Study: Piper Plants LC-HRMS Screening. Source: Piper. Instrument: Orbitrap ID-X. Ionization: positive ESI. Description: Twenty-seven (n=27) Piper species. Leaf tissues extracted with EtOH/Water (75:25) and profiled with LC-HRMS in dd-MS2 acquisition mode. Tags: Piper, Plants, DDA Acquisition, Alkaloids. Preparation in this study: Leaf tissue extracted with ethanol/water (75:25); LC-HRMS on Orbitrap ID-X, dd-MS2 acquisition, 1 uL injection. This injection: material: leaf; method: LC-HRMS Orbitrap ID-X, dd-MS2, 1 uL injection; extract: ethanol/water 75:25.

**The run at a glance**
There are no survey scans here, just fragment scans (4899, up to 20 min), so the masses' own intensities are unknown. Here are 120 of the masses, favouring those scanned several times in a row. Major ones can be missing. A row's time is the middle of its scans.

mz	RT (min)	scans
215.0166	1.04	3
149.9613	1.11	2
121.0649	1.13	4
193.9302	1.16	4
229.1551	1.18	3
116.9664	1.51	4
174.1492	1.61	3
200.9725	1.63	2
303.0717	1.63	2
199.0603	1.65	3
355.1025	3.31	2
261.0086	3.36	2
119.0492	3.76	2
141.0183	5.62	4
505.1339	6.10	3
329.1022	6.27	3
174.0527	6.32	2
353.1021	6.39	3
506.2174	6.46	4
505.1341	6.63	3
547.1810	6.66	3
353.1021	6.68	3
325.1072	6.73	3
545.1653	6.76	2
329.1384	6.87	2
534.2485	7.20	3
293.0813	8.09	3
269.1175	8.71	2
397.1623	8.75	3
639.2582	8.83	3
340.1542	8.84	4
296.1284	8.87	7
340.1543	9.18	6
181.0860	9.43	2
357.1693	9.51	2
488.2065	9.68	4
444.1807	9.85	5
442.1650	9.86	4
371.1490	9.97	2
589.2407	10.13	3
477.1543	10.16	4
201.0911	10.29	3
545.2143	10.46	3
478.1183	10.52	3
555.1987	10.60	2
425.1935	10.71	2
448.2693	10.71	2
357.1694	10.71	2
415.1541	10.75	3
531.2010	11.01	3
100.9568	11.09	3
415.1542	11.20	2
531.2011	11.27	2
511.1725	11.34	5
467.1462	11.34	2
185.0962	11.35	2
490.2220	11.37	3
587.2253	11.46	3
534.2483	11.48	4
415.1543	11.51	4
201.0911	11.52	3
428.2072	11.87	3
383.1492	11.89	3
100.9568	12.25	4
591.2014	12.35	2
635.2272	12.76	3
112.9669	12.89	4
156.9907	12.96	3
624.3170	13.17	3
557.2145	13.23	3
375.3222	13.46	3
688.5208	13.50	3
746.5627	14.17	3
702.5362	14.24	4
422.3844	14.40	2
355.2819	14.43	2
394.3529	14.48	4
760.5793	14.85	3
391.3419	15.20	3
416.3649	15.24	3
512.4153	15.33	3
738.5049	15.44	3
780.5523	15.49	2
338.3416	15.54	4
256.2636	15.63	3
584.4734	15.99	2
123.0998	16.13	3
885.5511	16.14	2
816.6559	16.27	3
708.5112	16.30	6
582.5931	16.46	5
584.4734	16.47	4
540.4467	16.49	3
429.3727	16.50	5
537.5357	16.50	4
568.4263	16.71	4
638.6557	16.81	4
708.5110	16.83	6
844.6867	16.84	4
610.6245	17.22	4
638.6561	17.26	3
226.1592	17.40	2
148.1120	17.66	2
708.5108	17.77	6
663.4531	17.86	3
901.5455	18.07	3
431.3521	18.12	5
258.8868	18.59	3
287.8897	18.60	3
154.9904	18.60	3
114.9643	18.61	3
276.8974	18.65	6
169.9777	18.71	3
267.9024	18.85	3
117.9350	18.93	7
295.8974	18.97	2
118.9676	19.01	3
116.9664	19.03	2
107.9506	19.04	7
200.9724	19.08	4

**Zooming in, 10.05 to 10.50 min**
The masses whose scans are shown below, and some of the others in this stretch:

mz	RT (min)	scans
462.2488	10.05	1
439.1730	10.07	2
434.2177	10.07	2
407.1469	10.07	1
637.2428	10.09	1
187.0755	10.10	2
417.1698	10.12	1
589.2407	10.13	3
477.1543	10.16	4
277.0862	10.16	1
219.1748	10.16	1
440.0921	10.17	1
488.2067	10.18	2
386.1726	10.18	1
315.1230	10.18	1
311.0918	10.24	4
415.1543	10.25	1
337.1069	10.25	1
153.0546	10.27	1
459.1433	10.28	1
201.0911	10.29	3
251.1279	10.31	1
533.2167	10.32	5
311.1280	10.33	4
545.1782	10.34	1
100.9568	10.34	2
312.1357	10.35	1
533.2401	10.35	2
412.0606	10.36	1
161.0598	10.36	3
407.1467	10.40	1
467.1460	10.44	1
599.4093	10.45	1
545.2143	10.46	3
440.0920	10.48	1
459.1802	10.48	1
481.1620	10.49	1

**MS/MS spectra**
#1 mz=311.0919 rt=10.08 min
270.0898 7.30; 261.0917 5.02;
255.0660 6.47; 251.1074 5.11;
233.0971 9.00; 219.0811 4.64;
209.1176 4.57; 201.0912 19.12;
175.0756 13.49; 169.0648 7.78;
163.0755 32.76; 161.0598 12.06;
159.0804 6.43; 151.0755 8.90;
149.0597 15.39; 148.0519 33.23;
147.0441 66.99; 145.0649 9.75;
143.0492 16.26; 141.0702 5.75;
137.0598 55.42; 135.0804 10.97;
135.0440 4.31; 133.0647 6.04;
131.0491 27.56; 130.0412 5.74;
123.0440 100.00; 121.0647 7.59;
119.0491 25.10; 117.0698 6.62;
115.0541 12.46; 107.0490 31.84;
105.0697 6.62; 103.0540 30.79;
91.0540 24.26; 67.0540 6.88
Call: Ion formula C18H15O5+; adduct and structure open. Estimated probability 0.99.
Peaks:
67.0540 C5H7+
91.0540 C7H7+
103.0540 C8H7+
105.0697 C8H9+
107.0490 C7H7O+
115.0541 C9H7+
117.0698 C9H9+
119.0491 C8H7O+
121.0647 C8H9O+
123.0440 C7H7O2+
131.0491 C9H7O+
133.0647 C9H9O+
135.0440 C8H7O2+
137.0598 C8H9O2+
141.0702 C11H9+
143.0492 C10H7O+
145.0649 C10H9O+
147.0441 C9H7O2+
148.0519 C9H8O2+•
149.0597 C9H9O2+
159.0804 C11H11O+
161.0598 C10H9O2+
163.0755 C10H11O2+
169.0648 C12H9O+
175.0756 C11H11O2+
219.0811 C16H11O+ (loss of C2H4O4)

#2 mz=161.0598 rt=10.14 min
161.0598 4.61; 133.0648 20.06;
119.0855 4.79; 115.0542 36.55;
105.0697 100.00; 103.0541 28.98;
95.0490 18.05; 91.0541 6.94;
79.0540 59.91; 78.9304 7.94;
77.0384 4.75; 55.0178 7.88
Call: Ion formula C10H9O2+; adduct and structure open. Estimated probability 1.00.
Peaks:
55.0178 C3H3O+
77.0384 C6H5+ (loss of C4H4O2)
79.0540 C6H7+ (loss of C4H2O2)
91.0541 C7H7+ (loss of C3H2O2)
95.0490 C6H7O+ (loss of C4H2O)
103.0541 C8H7+ (loss of C2H2O2)
105.0697 C8H9+ (loss of C2O2)
115.0542 C9H7+ (loss of CH2O2)
133.0648 C9H9O+ (loss of CO)
161.0598 C10H9O2+ (precursor)

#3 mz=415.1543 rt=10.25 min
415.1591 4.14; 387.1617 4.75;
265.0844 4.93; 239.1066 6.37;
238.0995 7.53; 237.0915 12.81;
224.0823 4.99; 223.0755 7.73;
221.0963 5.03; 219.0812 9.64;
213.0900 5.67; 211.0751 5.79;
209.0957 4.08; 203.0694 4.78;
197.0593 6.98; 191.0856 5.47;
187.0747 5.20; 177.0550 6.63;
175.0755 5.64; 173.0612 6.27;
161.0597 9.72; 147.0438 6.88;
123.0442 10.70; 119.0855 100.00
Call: Tentative composition C26H23O5+. Estimated probability 0.58.
Peaks:
119.0855 C9H11+
123.0442 C7H7O2+
147.0438 C9H7O2+
161.0597 C10H9O2+
175.0755 C11H11O2+
177.0550 C10H9O3+
187.0747 C12H11O2+
191.0856 C15H11+
197.0593 C13H9O2+
203.0694 C12H11O3+
209.0957 C15H13O+
211.0751 C14H11O2+
213.0900 C14H13O2+
221.0963 C16H13O+
223.0755 C15H11O2+
237.0915 C16H13O2+
239.1066 C16H15O2+

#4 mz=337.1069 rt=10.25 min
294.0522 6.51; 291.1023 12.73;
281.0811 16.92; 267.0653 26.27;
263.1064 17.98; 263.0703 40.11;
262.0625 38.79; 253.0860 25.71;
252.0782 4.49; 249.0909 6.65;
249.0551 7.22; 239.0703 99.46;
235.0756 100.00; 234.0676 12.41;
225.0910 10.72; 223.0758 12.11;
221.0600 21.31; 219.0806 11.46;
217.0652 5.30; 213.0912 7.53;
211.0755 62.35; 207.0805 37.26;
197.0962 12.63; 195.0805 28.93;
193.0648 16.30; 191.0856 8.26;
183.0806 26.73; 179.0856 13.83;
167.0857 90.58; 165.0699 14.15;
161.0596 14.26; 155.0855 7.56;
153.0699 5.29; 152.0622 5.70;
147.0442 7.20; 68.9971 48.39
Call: Ion formula C20H17O5+; adduct and structure open. Estimated probability 0.96.
Peaks:
68.9971 C3HO2+
147.0442 C9H7O2+
153.0699 C12H9+
155.0855 C12H11+
161.0596 C10H9O2+
165.0699 C13H9+
167.0857 C13H11+
179.0856 C14H11+
183.0806 C13H11O+
191.0856 C15H11+
193.0648 C14H9O+
195.0805 C14H11O+
197.0962 C14H13O+
207.0805 C15H11O+
211.0755 C14H11O2+
213.0912 C14H13O2+
217.0652 C16H9O+
219.0806 C16H11O+
221.0600 C15H9O2+
223.0758 C15H11O2+
225.0910 C15H13O2+
234.0676 C16H10O2+•
235.0756 C16H11O2+
239.0703 C15H11O3+ (loss of C5H6O2)
249.0551 C16H9O3+ (loss of C4H8O2)
249.0909 C17H13O2+ (loss of C3H4O3)
253.0860 C16H13O3+ (loss of C4H4O2)
262.0625 C17H10O3+•
263.0703 C17H11O3+ (loss of C3H6O2)
263.1064 C18H15O2+ (loss of C2H2O3)
267.0653 C16H11O4+ (loss of C4H6O)
281.0811 C17H13O4+ (loss of C3H4O)
291.1023 C19H15O3+ (loss of CH2O2)

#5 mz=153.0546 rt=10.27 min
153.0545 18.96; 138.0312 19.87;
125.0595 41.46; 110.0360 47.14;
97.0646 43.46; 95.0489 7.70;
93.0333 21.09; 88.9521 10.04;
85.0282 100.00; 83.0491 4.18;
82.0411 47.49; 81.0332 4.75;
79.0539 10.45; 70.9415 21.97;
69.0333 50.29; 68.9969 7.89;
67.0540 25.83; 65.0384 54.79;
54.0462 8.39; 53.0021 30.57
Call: Ion formula C8H9O3+; adduct and structure open. Estimated probability 1.00.
Peaks:
53.0021 C3HO+
65.0384 C5H5+ (loss of C3H4O3)
67.0540 C5H7+ (loss of C3H2O3)
68.9969 C3HO2+ (loss of C5H8O)
69.0333 C4H5O+ (loss of C4H4O2)
79.0539 C6H7+ (loss of C2H2O3)
81.0332 C5H5O+ (loss of C3H4O2)
83.0491 C5H7O+ (loss of C3H2O2)
85.0282 C4H5O2+ (loss of C4H4O)
93.0333 C6H5O+ (loss of C2H4O2)
95.0489 C6H7O+ (loss of C2H2O2)
97.0646 C6H9O+ (loss of C2O2)
110.0360 C6H6O2+•
125.0595 C7H9O2+ (loss of CO)
138.0312 C7H6O3+•
153.0545 C8H9O3+ (precursor)

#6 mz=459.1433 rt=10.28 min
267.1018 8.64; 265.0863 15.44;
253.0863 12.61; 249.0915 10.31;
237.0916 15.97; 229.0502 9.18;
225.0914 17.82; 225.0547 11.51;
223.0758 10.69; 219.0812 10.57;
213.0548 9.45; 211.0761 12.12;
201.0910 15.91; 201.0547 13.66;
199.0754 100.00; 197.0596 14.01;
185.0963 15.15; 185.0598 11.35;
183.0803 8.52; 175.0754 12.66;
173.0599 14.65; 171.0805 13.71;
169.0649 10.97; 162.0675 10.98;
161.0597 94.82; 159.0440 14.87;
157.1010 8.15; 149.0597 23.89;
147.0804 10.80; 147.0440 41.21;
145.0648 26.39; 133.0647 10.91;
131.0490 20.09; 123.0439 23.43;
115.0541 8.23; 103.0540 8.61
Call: Likely formula C27H22O7 ([M+H]+, ion C27H23O7+). Estimated probability 0.75.
Peaks:
103.0540 C8H7+
115.0541 C9H7+
123.0439 C7H7O2+
131.0490 C9H7O+
133.0647 C9H9O+
145.0648 C10H9O+
147.0440 C9H7O2+
147.0804 C10H11O+
149.0597 C9H9O2+
157.1010 C12H13+
159.0440 C10H7O2+
161.0597 C10H9O2+
162.0675 C10H10O2+•
169.0649 C12H9O+
171.0805 C12H11O+
173.0599 C11H9O2+
175.0754 C11H11O2+
183.0803 C13H11O+
185.0598 C12H9O2+
185.0963 C13H13O+
197.0596 C13H9O2+
199.0754 C13H11O2+
201.0547 C12H9O3+
201.0910 C13H13O2+
211.0761 C14H11O2+
213.0548 C13H9O3+
223.0758 C15H11O2+
225.0547 C14H9O3+
225.0914 C15H13O2+
229.0502 C13H9O4+
237.0916 C16H13O2+
249.0915 C17H13O2+
253.0863 C16H13O3+
265.0863 C17H13O3+
267.1018 C17H15O3+

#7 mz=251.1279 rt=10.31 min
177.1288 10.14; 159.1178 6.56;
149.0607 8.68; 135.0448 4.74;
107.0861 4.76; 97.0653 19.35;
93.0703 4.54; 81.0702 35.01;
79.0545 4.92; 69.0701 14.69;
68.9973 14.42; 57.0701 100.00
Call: Likely formula C14H18O4 ([M+H]+, ion C14H19O4+). Estimated probability 0.99.
Peaks:
57.0701 C4H9+
68.9973 C3HO2+
69.0701 C5H9+
79.0545 C6H7+
81.0702 C6H9+
93.0703 C7H9+
97.0653 C6H9O+
107.0861 C8H11+
135.0448 C8H7O2+
Possible structures for C14H18O4 [M+H]+ (probability):
3,6-ditert-butylfuro[3,2-b]furan-2,5-dione, CC(C)(C)C1=C2OC(=O)C(C(C)(C)C)=C2OC1=O (10%)
1,4-ditert-butylfuro[3,4-c]furan-3,6-dione, CC(C)(C)C1=C2C(=O)OC(C(C)(C)C)=C2C(=O)O1 (7%)
C=CC1(C)COC(=O)C12OC(C(C)CC)=CC2=O (6%)
not listed (77%)

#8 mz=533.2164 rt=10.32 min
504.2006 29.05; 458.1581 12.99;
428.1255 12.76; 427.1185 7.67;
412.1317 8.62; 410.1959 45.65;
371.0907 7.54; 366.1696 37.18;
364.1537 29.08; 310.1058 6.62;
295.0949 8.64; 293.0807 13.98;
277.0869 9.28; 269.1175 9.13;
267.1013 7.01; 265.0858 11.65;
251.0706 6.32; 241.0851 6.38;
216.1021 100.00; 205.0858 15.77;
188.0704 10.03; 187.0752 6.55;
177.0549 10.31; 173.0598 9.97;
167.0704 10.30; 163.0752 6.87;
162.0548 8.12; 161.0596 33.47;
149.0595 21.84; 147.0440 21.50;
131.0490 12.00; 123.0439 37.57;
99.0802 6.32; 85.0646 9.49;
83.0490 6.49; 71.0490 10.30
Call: Tentative formulas, best first: C23H37N2O10S+ 0.16. Fragments with one fitting formula: 167.0704 C9H11O3+, 123.0439 C7H7O2+, 99.0802 C6H11O+, 85.0646 C5H9O+, 83.0490 C5H7O+, 71.0490 C4H7O+.

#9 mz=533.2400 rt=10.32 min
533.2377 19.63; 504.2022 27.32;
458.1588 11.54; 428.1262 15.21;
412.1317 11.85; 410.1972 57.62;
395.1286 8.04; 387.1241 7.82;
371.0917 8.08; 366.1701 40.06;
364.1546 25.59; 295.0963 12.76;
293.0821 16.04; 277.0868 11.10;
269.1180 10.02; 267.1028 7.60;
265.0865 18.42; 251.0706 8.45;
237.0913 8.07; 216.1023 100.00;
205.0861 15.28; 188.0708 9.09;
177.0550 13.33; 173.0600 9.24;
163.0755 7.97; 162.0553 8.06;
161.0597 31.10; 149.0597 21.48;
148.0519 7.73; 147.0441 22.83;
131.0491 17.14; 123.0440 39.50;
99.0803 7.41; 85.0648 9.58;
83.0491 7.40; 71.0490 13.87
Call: Fragments with one fitting formula: 123.0440 C7H7O2+, 99.0803 C6H11O+, 85.0648 C5H9O+, 83.0491 C5H7O+, 71.0490 C4H7O+.

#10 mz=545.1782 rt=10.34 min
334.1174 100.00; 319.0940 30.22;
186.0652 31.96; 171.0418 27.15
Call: No confident match or formula.

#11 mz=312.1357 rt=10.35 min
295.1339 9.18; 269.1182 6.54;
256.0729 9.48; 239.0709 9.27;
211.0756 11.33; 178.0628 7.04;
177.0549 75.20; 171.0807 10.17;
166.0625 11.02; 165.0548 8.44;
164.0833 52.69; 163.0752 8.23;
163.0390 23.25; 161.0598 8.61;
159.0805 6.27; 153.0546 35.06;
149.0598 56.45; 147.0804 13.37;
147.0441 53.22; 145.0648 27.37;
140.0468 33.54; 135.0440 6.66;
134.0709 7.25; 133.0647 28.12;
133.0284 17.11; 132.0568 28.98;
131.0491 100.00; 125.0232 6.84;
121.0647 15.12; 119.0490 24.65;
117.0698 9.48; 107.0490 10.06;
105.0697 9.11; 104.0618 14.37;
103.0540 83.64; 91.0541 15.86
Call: Reads as calcium adduct ion (CaC13H24N2O4+). Estimated probability 0.51.

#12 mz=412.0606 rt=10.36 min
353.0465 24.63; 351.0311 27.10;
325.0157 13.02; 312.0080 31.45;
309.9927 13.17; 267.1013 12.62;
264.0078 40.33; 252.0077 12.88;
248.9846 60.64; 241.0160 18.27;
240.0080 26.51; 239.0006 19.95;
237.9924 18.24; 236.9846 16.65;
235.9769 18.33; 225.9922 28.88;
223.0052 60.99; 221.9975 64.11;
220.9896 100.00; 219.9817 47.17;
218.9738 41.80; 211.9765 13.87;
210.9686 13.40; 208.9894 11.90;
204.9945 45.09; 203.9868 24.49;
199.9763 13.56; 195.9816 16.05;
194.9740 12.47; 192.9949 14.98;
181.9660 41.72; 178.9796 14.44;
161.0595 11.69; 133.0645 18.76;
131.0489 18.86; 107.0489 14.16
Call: Tentative formulas, best first: C19H14N3O6S+ 0.26. Fragments with one fitting formula: 107.0489 C7H7O+.

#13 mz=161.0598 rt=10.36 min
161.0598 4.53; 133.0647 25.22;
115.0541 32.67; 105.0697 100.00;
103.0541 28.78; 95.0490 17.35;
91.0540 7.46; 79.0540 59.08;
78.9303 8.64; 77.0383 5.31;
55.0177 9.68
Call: Ion formula C10H9O2+; adduct and structure open. Estimated probability 1.00.
Peaks:
55.0177 C3H3O+
77.0383 C6H5+ (loss of C4H4O2)
79.0540 C6H7+ (loss of C4H2O2)
91.0540 C7H7+ (loss of C3H2O2)
95.0490 C6H7O+ (loss of C4H2O)
103.0541 C8H7+ (loss of C2H2O2)
105.0697 C8H9+ (loss of C2O2)
115.0541 C9H7+ (loss of CH2O2)
133.0647 C9H9O+ (loss of CO)
161.0598 C10H9O2+ (precursor)

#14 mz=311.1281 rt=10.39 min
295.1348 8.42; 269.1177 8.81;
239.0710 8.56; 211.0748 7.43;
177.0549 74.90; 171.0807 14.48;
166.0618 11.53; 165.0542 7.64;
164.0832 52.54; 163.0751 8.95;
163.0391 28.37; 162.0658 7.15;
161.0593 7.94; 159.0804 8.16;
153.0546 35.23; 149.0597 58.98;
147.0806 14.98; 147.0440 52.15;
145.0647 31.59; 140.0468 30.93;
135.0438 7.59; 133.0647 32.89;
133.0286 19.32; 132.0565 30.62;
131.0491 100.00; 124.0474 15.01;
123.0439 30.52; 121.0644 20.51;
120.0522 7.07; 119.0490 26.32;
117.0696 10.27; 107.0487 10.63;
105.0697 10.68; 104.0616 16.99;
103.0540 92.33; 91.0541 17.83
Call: Ion formula C19H19O4+; adduct and structure open. Estimated probability 0.99.
Peaks:
91.0541 C7H7+
103.0540 C8H7+
104.0616 C8H8+•
105.0697 C8H9+
107.0487 C7H7O+
117.0696 C9H9+
119.0490 C8H7O+
121.0644 C8H9O+
123.0439 C7H7O2+
131.0491 C9H7O+
132.0565 C9H8O+•
133.0286 C8H5O2+
133.0647 C9H9O+
135.0438 C8H7O2+
140.0468 C7H8O3+•
145.0647 C10H9O+
147.0440 C9H7O2+
147.0806 C10H11O+
149.0597 C9H9O2+
153.0546 C8H9O3+
159.0804 C11H11O+
161.0593 C10H9O2+
163.0391 C9H7O3+
163.0751 C10H11O2+
164.0832 C10H12O2+•
165.0542 C9H9O3+
166.0618 C9H10O3+•
171.0807 C12H11O+
177.0549 C10H9O3+
211.0748 C14H11O2+
239.0710 C15H11O3+ (loss of C4H8O)
269.1177 C17H17O3+ (loss of C2H2O)

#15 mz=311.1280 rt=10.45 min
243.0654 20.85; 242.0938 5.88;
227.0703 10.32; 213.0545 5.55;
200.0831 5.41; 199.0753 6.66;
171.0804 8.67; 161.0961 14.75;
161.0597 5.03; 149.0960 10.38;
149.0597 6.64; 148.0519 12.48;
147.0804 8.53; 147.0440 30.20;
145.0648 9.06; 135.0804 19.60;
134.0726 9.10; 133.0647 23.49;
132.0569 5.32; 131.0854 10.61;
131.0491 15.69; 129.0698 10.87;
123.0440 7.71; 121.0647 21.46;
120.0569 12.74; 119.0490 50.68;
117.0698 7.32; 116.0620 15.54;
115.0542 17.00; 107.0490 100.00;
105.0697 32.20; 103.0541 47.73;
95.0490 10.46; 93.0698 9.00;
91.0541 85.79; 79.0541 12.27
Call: Likely formula C19H18O4 ([M+H]+, ion C19H19O4+). Estimated probability 0.96.
Peaks:
79.0541 C6H7+
91.0541 C7H7+
93.0698 C7H9+
95.0490 C6H7O+
103.0541 C8H7+
105.0697 C8H9+
107.0490 C7H7O+
115.0542 C9H7+
116.0620 C9H8+•
117.0698 C9H9+
119.0490 C8H7O+
120.0569 C8H8O+•
121.0647 C8H9O+
123.0440 C7H7O2+
129.0698 C10H9+
131.0491 C9H7O+
131.0854 C10H11+
133.0647 C9H9O+
135.0804 C9H11O+
145.0648 C10H9O+
147.0440 C9H7O2+
147.0804 C10H11O+
148.0519 C9H8O2+•
149.0597 C9H9O2+
149.0960 C10H13O+
161.0597 C10H9O2+
161.0961 C11H13O+
171.0804 C12H11O+
199.0753 C13H11O2+
213.0545 C13H9O3+ (loss of C6H10O)
227.0703 C14H11O3+ (loss of C5H8O)
243.0654 C14H11O4+ (loss of C5H8)

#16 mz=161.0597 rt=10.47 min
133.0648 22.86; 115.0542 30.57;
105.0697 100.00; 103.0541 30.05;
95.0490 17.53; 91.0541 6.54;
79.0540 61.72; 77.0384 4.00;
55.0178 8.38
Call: Ion formula C10H9O2+; adduct and structure open. Estimated probability 1.00.
Peaks:
55.0178 C3H3O+
77.0384 C6H5+ (loss of C4H4O2)
79.0540 C6H7+ (loss of C4H2O2)
91.0541 C7H7+ (loss of C3H2O2)
95.0490 C6H7O+ (loss of C4H2O)
103.0541 C8H7+ (loss of C2H2O2)
105.0697 C8H9+ (loss of C2O2)
115.0542 C9H7+ (loss of CH2O2)
133.0648 C9H9O+ (loss of CO)

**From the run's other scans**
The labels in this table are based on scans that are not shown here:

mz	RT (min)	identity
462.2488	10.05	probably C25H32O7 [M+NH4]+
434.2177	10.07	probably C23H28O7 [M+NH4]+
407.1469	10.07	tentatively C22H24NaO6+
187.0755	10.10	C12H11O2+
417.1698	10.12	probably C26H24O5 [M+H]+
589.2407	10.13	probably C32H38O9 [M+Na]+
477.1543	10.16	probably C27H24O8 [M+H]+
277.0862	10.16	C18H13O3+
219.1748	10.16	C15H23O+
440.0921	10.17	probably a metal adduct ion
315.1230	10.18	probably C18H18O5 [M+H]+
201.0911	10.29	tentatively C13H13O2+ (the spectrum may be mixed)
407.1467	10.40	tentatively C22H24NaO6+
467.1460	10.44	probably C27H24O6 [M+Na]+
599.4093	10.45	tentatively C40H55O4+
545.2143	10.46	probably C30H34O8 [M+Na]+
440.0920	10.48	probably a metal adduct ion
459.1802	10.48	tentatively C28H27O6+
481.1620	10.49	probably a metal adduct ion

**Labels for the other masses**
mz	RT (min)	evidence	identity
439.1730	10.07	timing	probably [M+Na]+ of the molecule that gives 434.2177 (C23H28O7)
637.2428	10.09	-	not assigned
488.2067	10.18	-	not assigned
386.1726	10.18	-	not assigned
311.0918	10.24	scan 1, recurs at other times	C18H15O5+ (perhaps background, or a peak's tail)
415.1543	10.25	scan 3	tentatively C26H23O5+
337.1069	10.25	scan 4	C20H17O5+
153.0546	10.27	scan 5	C8H9O3+
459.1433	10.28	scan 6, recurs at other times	probably C27H22O7 [M+H]+ (perhaps background, or a peak's tail)
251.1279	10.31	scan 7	probably C14H18O4 [M+H]+
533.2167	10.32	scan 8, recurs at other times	not assigned (perhaps background, or a peak's tail)
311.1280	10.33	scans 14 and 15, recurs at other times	probably C19H18O4 [M+H]+ (perhaps background, or a peak's tail)
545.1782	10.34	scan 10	not assigned
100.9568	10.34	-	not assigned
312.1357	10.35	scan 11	probably a calcium adduct ion
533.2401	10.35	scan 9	not assigned
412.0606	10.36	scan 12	not assigned
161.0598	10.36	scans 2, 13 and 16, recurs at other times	C10H9O2+ (perhaps background, or a peak's tail)

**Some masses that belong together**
- At 10.07 min, 2 masses probably come from one molecule, C23H28O7: 434.2177 [M+NH4]+ and 439.1730 [M+Na]+.